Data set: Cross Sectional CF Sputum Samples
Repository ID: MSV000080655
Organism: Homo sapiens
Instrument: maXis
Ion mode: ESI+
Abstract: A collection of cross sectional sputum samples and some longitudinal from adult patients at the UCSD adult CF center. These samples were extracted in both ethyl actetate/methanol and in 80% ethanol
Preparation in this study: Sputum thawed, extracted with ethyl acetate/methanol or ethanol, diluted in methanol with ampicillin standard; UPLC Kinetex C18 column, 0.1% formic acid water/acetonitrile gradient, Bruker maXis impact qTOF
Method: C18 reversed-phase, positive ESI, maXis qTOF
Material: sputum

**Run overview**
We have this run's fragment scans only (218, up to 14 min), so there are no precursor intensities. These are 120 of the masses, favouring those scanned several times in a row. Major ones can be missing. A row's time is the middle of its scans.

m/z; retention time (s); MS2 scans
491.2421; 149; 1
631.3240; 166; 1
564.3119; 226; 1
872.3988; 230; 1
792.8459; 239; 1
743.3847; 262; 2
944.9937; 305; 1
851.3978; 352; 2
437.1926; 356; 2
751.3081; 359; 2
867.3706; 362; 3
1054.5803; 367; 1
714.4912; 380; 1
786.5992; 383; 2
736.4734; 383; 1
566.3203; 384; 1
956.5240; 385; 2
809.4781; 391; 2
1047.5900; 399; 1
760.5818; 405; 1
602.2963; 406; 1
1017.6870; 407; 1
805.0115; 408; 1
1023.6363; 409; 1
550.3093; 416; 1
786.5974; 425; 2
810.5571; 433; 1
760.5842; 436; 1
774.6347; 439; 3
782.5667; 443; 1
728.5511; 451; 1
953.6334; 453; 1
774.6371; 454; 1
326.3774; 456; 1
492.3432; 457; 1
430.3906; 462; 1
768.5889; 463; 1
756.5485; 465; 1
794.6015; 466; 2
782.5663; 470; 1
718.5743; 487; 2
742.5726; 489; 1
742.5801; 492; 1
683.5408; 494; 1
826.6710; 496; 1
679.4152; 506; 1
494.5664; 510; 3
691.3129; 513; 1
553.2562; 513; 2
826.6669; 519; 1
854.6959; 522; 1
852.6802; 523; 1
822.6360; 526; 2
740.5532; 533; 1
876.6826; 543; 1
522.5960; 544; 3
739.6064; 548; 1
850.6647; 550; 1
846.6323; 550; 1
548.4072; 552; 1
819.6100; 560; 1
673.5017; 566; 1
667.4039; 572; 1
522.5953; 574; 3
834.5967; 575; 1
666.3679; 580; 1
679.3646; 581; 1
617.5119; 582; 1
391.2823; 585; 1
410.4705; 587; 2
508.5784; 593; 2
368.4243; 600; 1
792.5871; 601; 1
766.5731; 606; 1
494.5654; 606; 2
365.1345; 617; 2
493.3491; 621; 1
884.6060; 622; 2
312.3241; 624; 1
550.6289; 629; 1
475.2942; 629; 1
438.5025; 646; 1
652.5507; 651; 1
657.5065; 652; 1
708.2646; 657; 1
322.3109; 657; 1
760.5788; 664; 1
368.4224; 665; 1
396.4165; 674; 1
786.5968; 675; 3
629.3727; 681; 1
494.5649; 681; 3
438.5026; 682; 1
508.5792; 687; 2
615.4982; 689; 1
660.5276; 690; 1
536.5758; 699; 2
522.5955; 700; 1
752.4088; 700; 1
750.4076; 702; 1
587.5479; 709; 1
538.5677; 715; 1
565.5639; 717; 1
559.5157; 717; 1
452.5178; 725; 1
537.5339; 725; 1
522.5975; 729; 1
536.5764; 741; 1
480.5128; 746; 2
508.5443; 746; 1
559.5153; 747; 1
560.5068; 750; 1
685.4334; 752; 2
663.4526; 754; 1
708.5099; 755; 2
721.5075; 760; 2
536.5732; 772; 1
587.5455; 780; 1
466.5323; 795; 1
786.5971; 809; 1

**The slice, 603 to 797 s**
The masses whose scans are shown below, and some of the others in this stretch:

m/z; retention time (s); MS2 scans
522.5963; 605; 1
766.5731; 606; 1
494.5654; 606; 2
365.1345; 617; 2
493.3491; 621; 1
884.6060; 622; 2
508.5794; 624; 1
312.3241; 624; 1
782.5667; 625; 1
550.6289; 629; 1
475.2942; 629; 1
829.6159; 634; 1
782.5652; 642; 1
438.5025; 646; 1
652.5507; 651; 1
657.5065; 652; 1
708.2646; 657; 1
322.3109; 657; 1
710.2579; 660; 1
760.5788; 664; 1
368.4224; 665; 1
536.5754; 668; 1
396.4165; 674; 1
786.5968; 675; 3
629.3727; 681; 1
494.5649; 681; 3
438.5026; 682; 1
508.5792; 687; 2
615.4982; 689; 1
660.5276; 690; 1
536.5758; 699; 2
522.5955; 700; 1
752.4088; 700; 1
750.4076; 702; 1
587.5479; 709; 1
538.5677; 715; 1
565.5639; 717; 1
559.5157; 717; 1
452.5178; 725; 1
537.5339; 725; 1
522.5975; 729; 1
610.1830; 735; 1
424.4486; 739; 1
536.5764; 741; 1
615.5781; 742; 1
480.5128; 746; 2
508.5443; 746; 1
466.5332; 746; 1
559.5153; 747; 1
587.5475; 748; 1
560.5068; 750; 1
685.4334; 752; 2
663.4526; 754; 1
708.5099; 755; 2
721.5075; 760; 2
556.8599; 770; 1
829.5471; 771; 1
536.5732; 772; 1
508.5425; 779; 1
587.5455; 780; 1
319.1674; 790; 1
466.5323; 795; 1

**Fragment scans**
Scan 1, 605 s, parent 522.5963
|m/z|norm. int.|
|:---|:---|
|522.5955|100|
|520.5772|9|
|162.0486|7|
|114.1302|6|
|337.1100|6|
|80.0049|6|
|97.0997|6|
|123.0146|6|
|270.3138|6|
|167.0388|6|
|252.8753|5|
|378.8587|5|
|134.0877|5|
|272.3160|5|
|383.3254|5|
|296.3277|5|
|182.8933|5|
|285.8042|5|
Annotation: Best ion formula, uncertain: C36H76N+.

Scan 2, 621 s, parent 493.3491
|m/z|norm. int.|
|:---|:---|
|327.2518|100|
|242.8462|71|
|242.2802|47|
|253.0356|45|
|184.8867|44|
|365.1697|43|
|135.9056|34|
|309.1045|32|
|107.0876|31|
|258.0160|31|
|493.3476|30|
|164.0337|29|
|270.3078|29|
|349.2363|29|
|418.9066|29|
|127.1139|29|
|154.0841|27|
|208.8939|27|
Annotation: Best ion formula, uncertain: C27H50NaO6+.

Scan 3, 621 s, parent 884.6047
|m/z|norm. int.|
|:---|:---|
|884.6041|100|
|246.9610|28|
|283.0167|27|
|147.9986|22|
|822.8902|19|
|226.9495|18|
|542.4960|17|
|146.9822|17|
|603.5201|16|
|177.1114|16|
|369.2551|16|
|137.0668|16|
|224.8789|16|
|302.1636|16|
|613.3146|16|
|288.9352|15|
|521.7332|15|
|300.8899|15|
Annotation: Composition C46H87NNaO13+; not identified further. This ion alone may not settle the call.

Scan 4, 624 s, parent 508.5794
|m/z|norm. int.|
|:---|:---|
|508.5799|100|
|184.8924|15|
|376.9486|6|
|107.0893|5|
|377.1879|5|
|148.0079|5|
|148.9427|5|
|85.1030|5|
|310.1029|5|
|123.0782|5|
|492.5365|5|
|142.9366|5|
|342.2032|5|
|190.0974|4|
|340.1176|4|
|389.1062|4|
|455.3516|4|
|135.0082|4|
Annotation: Best ion formula, uncertain: C35H74N+. This scan alone may not settle the call.

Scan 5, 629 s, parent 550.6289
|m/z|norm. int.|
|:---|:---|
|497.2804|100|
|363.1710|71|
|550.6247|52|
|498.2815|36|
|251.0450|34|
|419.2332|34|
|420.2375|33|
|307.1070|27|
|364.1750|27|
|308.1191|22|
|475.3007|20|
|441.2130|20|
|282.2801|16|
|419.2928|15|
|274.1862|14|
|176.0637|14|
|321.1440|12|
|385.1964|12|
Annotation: Best ion formula, uncertain: C38H80N+. Some main peaks are unassigned, so the spectrum may be mixed.

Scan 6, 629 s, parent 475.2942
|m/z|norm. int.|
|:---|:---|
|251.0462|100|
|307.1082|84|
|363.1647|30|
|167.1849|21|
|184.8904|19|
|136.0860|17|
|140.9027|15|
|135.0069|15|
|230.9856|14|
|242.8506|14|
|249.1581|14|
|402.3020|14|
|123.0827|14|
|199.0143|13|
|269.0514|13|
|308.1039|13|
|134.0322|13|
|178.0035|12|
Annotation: Best ion formula, uncertain: C28H44O4P+. This scan alone may not settle the call.

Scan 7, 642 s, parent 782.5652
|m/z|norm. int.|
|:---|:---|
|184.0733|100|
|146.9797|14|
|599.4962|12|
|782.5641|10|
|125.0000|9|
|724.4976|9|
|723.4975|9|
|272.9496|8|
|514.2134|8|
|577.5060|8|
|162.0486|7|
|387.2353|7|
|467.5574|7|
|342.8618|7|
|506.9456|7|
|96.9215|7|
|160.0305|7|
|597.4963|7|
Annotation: C44H81NO8P+; most likely C44H80NO8P as [M+H]+. No structure assigned. Likely class: Glycerophospholipids.
Peak formulas, by exact mass:
- 125.0000: C2H6O4P+
- 723.4975: C41H72O8P+
- 782.5641: C44H81NO8P+ (precursor)

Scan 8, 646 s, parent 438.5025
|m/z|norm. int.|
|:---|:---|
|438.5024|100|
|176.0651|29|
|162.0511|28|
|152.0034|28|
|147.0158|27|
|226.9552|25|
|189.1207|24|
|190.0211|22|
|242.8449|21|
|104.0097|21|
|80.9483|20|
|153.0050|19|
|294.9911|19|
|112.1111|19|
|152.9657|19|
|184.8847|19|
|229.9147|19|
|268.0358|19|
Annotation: Best ion formula, uncertain: C30H64N+. This scan alone may not settle the call. Some main peaks are unassigned, so the spectrum may be mixed.

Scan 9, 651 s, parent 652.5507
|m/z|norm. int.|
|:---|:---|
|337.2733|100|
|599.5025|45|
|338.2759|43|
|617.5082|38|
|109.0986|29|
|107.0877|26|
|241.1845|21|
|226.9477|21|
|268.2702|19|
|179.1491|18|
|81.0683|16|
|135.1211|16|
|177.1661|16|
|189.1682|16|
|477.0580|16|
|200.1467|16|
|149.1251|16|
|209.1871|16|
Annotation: Best ion formula, uncertain: C39H74NO6+.

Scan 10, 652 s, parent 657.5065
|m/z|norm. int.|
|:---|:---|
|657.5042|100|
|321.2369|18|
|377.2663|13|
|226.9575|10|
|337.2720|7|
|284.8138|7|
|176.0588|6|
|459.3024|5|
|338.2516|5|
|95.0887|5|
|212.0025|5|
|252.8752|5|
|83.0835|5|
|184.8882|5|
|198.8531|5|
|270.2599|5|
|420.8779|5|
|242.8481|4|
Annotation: Composition C39H70NaO6+; not identified further. This ion alone may not settle the call.

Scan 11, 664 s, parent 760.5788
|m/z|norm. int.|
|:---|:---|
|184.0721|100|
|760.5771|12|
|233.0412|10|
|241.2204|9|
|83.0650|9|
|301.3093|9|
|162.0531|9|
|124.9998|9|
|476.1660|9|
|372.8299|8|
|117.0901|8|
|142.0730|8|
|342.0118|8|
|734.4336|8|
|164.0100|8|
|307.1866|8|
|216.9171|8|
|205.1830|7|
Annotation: Tentatively the lipid PC 34:1 (C42H82NO8P, [M+H]+). This scan alone may not settle the call.
Peak formulas, by exact mass:
- 117.0901: C6H13O2+
- 124.9998: C2H6O4P+
- 164.0100: C4H7NO4P+
- 233.0412: C5H14O8P+
- 301.3093: C19H41O2+
- 760.5771: C42H83NO8P+ (precursor)

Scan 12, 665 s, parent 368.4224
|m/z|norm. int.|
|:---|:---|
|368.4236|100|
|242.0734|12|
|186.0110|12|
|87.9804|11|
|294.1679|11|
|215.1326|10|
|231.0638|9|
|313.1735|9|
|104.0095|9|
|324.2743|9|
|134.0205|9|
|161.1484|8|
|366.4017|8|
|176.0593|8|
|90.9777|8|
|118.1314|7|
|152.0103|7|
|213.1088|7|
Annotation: Best ion formula, uncertain: C25H54N+. This scan alone may not settle the call.

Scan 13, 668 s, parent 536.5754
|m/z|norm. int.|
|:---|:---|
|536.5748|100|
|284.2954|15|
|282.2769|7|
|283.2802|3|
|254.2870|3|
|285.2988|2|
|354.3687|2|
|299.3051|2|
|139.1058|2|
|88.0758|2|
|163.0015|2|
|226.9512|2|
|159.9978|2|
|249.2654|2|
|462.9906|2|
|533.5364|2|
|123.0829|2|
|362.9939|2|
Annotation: Best ion formula, uncertain: C36H74NO+.

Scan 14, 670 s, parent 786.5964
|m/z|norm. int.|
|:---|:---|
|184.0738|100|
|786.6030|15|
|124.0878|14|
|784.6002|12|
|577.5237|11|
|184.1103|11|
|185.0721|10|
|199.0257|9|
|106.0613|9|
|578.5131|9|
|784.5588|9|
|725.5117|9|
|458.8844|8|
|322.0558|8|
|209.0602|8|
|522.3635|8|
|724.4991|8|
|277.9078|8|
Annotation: Best ion formula, uncertain: C44H85NO8P+.
Peak formulas, by exact mass:
- 184.1103: C6H19NO3P+
- 209.0602: C14H9O2+
- 578.5131: C36H68NO4+

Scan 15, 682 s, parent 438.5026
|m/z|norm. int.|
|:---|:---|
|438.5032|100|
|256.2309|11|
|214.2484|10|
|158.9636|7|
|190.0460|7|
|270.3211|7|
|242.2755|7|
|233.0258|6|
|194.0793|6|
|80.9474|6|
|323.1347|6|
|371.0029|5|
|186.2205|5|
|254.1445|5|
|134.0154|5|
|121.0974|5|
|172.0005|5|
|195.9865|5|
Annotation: Best ion formula, uncertain: C30H64N+. This scan alone may not settle the call.

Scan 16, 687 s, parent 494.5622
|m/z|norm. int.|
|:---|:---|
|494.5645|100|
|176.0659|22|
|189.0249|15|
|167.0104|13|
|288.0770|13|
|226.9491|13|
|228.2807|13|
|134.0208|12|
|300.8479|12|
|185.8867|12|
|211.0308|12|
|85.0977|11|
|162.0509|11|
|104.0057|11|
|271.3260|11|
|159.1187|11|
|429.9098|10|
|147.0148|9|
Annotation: Best ion formula, uncertain: C34H72N+. This scan alone may not settle the call. Some main peaks are unassigned, so the spectrum may be mixed.

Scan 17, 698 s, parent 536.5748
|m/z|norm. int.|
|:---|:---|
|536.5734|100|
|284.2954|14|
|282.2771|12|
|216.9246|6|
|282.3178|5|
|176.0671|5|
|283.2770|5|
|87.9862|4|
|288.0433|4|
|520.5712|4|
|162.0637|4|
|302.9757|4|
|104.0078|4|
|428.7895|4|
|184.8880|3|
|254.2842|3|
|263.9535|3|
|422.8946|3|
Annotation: Best ion formula, uncertain: C36H74NO+. This scan alone may not settle the call.

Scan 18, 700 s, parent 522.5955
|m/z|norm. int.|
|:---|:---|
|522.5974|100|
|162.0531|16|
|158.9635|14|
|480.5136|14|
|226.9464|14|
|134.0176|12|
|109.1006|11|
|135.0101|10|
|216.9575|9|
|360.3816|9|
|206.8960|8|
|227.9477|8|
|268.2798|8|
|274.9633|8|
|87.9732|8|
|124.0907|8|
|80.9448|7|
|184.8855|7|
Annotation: Best ion formula, uncertain: C36H76N+.

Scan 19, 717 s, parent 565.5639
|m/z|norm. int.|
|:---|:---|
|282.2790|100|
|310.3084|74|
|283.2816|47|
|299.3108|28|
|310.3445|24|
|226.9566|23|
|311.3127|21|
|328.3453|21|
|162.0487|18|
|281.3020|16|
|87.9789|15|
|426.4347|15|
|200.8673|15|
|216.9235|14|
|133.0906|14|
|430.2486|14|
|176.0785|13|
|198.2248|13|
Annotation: Best ion formula, uncertain: C36H73N2O2+. This spectrum alone may not be enough to confirm it. Some main peaks are unassigned, so the spectrum may be mixed.

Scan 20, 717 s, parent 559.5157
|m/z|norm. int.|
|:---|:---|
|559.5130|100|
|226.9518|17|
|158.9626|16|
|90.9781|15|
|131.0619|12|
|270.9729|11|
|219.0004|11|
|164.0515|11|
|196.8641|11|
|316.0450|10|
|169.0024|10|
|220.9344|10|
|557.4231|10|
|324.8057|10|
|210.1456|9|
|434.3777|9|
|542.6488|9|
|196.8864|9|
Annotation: Best ion formula, uncertain: C34H68N2NaO2+. This ion alone may not settle the call.

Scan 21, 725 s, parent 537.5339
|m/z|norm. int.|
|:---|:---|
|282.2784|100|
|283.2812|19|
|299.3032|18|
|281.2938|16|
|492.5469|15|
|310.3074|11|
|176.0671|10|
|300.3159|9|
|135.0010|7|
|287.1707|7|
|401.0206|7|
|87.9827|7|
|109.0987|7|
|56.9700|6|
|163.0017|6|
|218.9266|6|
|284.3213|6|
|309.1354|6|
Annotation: C34H69N2O2+; most likely C34H68N2O2 as [M+H]+. No structure assigned. Likely class: Fatty Acyls.
Peak formulas, by exact mass:
- 281.2938: C18H37N2+
- 282.2784: C18H36NO+
Chance of each structure for C34H68N2O2 [M+H]+:
- N-[2-(hexadecanoylamino)ethyl]hexadecanamide, CCCCCCCCCCCCCCCC(=O)NCCNC(=O)CCCCCCCCCCCCCCC 29%
- 2-hexyl-N-[2-(2-hexyldecanoylamino)ethyl]decanamide, CCCCCCCCC(CCCCCC)C(=O)NCCNC(=O)C(CCCCCC)CCCCCCCC 5%
- other 66%

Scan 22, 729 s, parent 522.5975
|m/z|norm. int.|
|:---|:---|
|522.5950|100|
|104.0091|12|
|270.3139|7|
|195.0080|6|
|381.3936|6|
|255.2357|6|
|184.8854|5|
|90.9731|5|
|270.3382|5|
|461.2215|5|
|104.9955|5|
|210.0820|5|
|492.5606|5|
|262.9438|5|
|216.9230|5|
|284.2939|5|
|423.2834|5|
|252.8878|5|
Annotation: Best ion formula, uncertain: C36H76N+.

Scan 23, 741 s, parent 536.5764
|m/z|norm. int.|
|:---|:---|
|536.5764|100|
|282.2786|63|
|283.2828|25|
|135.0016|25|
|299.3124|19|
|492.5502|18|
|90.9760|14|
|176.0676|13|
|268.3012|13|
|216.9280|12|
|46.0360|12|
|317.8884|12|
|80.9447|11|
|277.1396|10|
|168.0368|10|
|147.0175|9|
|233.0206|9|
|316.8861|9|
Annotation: Best ion formula, uncertain: C36H74NO+.

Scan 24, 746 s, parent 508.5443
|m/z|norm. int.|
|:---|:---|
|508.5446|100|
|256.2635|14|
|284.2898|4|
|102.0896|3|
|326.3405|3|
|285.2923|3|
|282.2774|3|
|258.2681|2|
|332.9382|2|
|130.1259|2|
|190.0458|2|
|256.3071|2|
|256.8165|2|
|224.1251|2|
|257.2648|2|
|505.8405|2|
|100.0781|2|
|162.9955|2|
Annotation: Best ion formula, uncertain: C34H70NO+.

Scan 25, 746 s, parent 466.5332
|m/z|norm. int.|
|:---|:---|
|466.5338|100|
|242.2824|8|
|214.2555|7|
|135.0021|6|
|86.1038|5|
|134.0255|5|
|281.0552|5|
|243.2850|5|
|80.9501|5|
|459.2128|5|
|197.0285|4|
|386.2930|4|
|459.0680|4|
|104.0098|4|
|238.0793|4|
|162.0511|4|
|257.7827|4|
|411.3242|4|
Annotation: Best ion formula, uncertain: C32H68N+.

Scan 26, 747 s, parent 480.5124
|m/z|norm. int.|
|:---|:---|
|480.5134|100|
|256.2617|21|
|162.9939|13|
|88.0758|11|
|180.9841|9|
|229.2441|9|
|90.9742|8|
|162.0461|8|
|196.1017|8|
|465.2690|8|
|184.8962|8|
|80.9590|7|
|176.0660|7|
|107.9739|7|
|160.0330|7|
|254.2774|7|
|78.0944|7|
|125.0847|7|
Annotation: Best ion formula, uncertain: C32H66NO+.

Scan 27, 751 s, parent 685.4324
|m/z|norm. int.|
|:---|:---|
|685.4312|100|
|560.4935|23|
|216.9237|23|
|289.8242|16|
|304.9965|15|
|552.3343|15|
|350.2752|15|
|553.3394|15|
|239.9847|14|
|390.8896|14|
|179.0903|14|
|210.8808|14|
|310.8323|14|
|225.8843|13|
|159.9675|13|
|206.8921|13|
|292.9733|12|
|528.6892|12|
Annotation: Composition C42H63NaO4P+; not identified further. This ion alone may not settle the call. Some main peaks are unassigned, so the spectrum may be mixed.

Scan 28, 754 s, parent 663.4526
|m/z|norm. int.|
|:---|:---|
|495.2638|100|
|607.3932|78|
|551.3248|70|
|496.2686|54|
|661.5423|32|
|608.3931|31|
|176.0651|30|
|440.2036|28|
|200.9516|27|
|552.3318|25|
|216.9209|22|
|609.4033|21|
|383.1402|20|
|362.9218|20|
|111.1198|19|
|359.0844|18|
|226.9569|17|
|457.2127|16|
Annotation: Tentatively Tris(2,4-di-tert-butylphenyl)phosphate, CC(C)(C)c1ccc(OP(=O)(Oc2ccc(C(C)(C)C)cc2C(C)(C)C)Oc2ccc(C(C)(C)C)cc2C(C)(C)C)c(C(C)(C)C)c1 (C42H63O4P, [M+H]+). Some main peaks are unassigned, so the spectrum may be mixed.

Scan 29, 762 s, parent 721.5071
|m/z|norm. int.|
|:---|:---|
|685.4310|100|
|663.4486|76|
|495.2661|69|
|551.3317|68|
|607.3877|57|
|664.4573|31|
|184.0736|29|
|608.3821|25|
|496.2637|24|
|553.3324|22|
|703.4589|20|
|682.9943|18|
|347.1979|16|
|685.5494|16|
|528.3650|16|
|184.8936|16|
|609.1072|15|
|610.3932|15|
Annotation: Best ion formula, uncertain: C44H70N2O4P+. This ion alone may not settle the call.

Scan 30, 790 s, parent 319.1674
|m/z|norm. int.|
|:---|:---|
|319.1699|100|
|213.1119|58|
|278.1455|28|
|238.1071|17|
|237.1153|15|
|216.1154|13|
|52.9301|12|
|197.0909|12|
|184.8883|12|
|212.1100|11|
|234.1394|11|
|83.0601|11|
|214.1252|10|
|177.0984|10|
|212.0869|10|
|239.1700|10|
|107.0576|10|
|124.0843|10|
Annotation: Fragments with one fitting formula: 83.0601 C4H7N2+. Formula: undetermined. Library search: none.

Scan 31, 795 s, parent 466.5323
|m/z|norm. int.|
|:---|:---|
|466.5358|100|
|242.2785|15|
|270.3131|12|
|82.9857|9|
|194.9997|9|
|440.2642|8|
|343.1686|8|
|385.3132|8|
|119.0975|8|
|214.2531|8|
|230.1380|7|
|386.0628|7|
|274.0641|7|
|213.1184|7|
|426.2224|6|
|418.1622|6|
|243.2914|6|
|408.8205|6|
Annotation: Best ion formula, uncertain: C32H68N+. This scan alone may not settle the call.

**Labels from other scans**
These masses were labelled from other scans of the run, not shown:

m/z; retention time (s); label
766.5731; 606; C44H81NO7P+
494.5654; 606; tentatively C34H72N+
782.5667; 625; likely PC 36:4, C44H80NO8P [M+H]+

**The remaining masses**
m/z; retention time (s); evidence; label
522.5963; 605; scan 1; tentatively C36H76N+
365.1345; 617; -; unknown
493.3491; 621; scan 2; tentatively C27H50NaO6+
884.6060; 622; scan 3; probably C46H87NNaO13+
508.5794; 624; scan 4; tentatively C35H74N+
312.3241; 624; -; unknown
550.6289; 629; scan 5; tentatively C38H80N+ (the spectrum may be mixed)
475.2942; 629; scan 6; tentatively C28H44O4P+
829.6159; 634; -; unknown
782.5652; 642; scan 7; probably C44H80NO8P [M+H]+
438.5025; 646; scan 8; tentatively C30H64N+ (the spectrum may be mixed)
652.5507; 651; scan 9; tentatively C39H74NO6+
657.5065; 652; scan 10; probably C39H70NaO6+
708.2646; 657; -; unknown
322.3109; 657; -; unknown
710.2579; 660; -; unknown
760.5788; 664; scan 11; tentatively PC 34:1, C42H82NO8P [M+H]+
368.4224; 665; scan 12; tentatively C25H54N+
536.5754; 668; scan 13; tentatively C36H74NO+
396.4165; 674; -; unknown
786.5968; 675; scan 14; tentatively C44H85NO8P+
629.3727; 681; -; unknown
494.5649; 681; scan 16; tentatively C34H72N+ (the spectrum may be mixed)
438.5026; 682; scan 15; tentatively C30H64N+
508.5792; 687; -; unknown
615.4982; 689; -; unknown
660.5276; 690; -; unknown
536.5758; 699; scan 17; tentatively C36H74NO+
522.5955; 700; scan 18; tentatively C36H76N+
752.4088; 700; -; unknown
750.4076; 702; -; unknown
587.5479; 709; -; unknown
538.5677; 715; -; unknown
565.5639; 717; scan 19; tentatively C36H73N2O2+ (the spectrum may be mixed)
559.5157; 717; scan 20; tentatively C34H68N2NaO2+
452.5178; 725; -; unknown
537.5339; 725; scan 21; probably C34H68N2O2 [M+H]+
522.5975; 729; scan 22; tentatively C36H76N+
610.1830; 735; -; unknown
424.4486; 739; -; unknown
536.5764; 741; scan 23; tentatively C36H74NO+
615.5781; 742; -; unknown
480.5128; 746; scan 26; tentatively C32H66NO+
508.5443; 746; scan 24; tentatively C34H70NO+
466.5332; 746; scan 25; tentatively C32H68N+
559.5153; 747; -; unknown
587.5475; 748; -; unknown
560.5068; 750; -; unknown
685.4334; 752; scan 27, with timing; probably [M+Na]+ of the molecule that gives 663.4526 (tentatively Tris(2,4-di-tert-butylphenyl)phosphate), usually a lab contaminant
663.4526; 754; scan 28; tentatively Tris(2,4-di-tert-butylphenyl)phosphate, C42H63O4P [M+H]+ (the spectrum may be mixed), usually a lab contaminant
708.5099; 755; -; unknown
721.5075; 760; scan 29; tentatively C44H70N2O4P+
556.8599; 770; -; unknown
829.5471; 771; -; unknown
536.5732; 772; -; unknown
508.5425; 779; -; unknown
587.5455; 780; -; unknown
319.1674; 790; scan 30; unknown
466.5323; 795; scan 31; tentatively C32H68N+

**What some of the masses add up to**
- At 754 s, 2 masses probably come from one molecule, tentatively Tris(2,4-di-tert-butylphenyl)phosphate (C42H63O4P), usually a lab contaminant: 663.4526 [M+H]+ and 685.4334 [M+Na]+.